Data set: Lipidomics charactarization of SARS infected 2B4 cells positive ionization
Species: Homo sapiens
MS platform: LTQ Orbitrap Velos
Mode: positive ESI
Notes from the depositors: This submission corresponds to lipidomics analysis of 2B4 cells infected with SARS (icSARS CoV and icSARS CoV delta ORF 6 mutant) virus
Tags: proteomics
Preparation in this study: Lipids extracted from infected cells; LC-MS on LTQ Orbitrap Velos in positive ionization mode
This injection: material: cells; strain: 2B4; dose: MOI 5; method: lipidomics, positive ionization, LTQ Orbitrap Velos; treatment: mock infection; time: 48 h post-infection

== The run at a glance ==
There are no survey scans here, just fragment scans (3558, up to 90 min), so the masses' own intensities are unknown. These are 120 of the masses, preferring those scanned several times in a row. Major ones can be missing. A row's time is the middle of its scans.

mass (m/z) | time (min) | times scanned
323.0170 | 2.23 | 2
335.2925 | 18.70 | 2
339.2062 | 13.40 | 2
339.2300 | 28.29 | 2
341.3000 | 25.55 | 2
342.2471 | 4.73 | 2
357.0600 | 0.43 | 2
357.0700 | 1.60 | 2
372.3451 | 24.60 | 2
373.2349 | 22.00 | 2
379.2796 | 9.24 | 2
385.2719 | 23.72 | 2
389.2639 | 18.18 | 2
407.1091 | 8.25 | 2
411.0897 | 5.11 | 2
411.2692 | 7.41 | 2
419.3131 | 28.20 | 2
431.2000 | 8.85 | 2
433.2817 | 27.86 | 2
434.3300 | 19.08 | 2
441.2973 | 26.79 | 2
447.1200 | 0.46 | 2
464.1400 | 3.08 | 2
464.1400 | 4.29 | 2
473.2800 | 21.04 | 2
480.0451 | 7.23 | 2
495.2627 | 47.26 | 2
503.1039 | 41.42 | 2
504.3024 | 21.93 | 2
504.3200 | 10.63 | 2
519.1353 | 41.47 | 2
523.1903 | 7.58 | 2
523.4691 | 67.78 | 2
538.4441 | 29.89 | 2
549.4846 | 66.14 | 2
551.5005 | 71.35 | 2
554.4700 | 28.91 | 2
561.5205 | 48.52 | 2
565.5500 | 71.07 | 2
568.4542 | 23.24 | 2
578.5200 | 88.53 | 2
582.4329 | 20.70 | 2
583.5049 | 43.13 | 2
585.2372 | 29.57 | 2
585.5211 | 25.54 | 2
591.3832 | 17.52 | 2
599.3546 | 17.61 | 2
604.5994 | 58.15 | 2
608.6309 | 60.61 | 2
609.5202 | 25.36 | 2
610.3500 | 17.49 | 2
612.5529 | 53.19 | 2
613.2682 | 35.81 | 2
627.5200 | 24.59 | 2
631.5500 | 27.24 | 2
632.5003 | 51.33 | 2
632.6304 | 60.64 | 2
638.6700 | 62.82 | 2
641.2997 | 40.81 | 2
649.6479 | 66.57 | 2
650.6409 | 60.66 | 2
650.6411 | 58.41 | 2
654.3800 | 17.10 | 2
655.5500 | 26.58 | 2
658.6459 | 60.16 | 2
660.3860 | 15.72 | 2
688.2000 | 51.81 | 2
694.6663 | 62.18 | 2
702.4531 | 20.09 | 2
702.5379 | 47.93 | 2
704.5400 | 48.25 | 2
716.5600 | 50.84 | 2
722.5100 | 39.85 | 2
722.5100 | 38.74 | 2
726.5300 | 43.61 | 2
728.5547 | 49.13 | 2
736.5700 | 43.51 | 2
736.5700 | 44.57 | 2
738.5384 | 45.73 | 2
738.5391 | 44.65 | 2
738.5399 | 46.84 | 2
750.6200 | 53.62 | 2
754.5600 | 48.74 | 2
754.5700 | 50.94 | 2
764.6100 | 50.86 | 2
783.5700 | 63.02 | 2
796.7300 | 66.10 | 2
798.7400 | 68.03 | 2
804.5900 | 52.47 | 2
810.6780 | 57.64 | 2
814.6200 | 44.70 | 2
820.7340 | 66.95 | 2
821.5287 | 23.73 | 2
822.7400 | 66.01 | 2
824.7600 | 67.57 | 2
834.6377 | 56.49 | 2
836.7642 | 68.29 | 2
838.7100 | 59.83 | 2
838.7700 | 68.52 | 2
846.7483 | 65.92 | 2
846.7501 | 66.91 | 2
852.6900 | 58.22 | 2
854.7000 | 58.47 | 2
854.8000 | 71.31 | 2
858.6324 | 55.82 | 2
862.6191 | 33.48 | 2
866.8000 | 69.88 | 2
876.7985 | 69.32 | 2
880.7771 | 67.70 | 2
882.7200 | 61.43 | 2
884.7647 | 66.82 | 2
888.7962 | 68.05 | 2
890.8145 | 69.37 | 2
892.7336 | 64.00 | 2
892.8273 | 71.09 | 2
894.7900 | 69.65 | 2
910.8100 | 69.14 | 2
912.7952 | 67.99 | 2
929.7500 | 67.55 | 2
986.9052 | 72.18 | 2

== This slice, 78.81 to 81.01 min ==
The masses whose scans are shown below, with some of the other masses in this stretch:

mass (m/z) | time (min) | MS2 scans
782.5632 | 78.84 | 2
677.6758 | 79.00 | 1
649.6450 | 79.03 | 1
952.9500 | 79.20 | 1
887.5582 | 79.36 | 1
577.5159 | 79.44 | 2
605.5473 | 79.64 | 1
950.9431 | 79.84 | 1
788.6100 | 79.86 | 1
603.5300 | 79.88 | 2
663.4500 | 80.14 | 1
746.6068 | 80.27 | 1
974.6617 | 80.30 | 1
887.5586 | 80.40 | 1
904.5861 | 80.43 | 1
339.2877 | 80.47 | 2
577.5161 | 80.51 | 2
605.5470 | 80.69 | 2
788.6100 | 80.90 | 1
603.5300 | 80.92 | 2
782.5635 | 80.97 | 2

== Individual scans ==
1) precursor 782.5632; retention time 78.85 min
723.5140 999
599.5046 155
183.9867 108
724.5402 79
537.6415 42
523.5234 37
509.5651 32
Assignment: Probably PC 34:1, C42H82NO8P, as [M+Na]+. A better scan would help confirm this.

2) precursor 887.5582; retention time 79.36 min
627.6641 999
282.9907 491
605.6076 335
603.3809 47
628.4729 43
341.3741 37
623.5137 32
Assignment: The ion is C45H85NaO13P+. A better scan would help confirm this.

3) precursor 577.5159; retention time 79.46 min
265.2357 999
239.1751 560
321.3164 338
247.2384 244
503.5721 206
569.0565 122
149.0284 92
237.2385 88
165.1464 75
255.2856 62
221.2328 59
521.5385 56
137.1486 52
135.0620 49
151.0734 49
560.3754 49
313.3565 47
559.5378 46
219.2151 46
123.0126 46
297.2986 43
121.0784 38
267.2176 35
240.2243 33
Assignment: The ion is C37H69O4+. A better scan would help confirm this.

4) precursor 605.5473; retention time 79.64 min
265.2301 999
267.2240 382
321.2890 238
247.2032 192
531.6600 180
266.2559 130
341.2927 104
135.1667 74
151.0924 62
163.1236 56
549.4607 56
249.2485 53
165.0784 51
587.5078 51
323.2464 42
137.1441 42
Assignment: Ion formula probably C39H73O4+. A better scan would help confirm this.

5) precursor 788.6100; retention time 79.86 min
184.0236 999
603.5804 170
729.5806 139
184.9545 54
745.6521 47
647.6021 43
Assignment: A weak lead: PC 36:1, C44H86NO8P, [M+H]+. A better scan would help confirm this.
Annotated peaks:
- 603.5804: C37H80O3P+ (C7H7NO5 lost)
- 184.0236: C7H6NO5+

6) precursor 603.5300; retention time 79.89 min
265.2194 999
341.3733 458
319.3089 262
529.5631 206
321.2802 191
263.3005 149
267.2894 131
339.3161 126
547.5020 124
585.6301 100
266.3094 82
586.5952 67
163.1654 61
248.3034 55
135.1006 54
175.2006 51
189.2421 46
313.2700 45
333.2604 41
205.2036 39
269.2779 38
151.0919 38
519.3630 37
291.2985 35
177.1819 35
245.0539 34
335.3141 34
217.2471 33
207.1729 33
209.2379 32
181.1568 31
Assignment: Ion formula probably C39H71O4+. A better scan would help confirm this. Much of the strong signal is not assigned to this ion.

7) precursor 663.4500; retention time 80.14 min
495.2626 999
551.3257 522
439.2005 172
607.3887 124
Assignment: [M+H]+ of C42H63O4P; probably Tris(2,4-di-tert-butylphenyl)phosphate, CC(C)(C)c1ccc(OP(=O)(Oc2ccc(C(C)(C)C)cc2C(C)(C)C)Oc2ccc(C(C)(C)C)cc2C(C)(C)C)c(C(C)(C)C)c1 or a near isomer. Likely class: Organic phosphoric acids and derivatives.
Ranked candidates for C42H63O4P [M+H]+:
- Tris(2,4-di-tert-butylphenyl)phosphate, CC(C)(C)c1ccc(OP(=O)(Oc2ccc(C(C)(C)C)cc2C(C)(C)C)Oc2ccc(C(C)(C)C)cc2C(C)(C)C)c(C(C)(C)C)c1 0.43
- tris(3,5-ditert-butylphenyl) phosphate, CC(C)(C)c1cc(OP(=O)(Oc2cc(C(C)(C)C)cc(C(C)(C)C)c2)Oc2cc(C(C)(C)C)cc(C(C)(C)C)c2)cc(C(C)(C)C)c1 0.04
- not listed 0.53
Annotated peaks:
- 607.3887: C38H56O4P+ (C4H8 lost)
- 551.3257: C34H48O4P+ (C8H16 lost)
- 495.2626: C30H40O4P+ (C12H24 lost)
- 439.2005: C26H32O4P+

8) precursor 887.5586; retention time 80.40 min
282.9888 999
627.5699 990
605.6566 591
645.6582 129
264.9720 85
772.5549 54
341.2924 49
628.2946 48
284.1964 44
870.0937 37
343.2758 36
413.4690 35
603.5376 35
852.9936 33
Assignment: Ion formula probably C47H84O13P+. A better scan would help confirm this.

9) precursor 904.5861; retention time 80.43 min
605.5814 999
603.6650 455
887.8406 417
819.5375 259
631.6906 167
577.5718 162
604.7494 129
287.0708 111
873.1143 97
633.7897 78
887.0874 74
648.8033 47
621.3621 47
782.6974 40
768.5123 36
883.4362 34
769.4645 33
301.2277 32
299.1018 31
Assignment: Ion formula probably C47H87NO13P+.

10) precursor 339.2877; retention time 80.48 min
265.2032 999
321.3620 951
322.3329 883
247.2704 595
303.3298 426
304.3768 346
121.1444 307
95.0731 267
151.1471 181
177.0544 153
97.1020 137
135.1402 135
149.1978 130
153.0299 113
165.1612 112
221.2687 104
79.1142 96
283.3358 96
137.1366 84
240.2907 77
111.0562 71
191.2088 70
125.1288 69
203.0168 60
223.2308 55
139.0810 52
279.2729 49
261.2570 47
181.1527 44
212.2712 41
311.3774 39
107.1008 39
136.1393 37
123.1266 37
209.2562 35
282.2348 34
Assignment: The ion is C21H39O3+. A better scan would help confirm this. Much of the strong signal is not assigned to this ion.

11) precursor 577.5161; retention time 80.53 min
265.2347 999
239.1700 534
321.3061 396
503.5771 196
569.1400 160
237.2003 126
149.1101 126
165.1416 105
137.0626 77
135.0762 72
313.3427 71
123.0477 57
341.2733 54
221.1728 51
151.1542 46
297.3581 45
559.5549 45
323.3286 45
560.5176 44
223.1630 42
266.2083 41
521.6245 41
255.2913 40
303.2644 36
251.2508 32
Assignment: The ion is C37H69O4+. A better scan would help confirm this. Much of the strong signal is not assigned to this ion.

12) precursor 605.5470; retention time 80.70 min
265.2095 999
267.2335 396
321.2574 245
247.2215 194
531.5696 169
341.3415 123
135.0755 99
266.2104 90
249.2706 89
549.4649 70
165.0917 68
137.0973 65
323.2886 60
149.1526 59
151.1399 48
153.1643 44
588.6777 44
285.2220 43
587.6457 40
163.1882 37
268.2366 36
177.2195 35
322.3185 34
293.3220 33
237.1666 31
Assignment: Ion formula probably C39H73O4+. A better scan would help confirm this.

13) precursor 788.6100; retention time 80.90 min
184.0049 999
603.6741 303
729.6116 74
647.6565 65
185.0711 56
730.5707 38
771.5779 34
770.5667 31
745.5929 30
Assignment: Ion formula probably C44H87NO8P+. A better scan would help confirm this. Much of the strong signal is not assigned to this ion.

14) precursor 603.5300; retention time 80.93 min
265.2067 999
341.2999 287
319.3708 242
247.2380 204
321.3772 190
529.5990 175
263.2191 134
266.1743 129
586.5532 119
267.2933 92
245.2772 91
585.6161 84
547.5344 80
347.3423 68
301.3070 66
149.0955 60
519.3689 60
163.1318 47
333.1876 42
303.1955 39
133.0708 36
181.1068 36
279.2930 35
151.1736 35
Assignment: Ion formula probably C39H71O4+. A better scan would help confirm this. Much of the strong signal is not assigned to this ion.

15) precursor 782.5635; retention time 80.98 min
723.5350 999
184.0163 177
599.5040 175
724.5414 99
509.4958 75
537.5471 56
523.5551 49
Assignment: The ion is C42H82NNaO8P+. A better scan would help confirm this.

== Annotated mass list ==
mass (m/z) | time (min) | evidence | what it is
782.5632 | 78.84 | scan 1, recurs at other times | likely PC 34:1, C42H82NO8P [M+Na]+ (perhaps background, or a peak's tail)
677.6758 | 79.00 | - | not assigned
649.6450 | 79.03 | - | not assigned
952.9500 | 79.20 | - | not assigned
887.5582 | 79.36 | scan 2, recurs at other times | probably C45H85NaO13P+ (perhaps background, or a peak's tail)
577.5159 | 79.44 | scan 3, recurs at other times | probably C37H69O4+ (perhaps background, or a peak's tail)
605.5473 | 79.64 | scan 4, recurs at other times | tentatively C39H73O4+ (perhaps background, or a peak's tail)
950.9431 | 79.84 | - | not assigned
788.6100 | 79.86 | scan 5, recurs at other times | tentatively PC 36:1, C44H86NO8P [M+H]+ (perhaps background, or a peak's tail)
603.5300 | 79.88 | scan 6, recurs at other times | tentatively C39H71O4+ (the spectrum may be mixed) (perhaps background, or a peak's tail)
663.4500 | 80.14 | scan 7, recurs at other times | likely Tris(2,4-di-tert-butylphenyl)phosphate or an isomer, C42H63O4P [M+H]+, usually a lab contaminant (perhaps background, or a peak's tail)
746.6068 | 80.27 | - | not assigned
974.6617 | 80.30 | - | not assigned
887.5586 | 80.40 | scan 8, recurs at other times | tentatively C47H84O13P+ (perhaps background, or a peak's tail)
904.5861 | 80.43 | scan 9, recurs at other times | tentatively C47H87NO13P+ (perhaps background, or a peak's tail)
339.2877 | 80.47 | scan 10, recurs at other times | probably C21H39O3+ (the spectrum may be mixed) (perhaps background, or a peak's tail)
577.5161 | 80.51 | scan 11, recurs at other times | probably C37H69O4+ (the spectrum may be mixed) (perhaps background, or a peak's tail)
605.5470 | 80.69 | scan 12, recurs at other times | tentatively C39H73O4+ (perhaps background, or a peak's tail)
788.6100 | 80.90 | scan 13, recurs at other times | tentatively C44H87NO8P+ (the spectrum may be mixed) (perhaps background, or a peak's tail)
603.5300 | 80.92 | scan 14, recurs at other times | tentatively C39H71O4+ (the spectrum may be mixed) (perhaps background, or a peak's tail)
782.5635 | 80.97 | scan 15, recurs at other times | probably C42H82NNaO8P+ (perhaps background, or a peak's tail)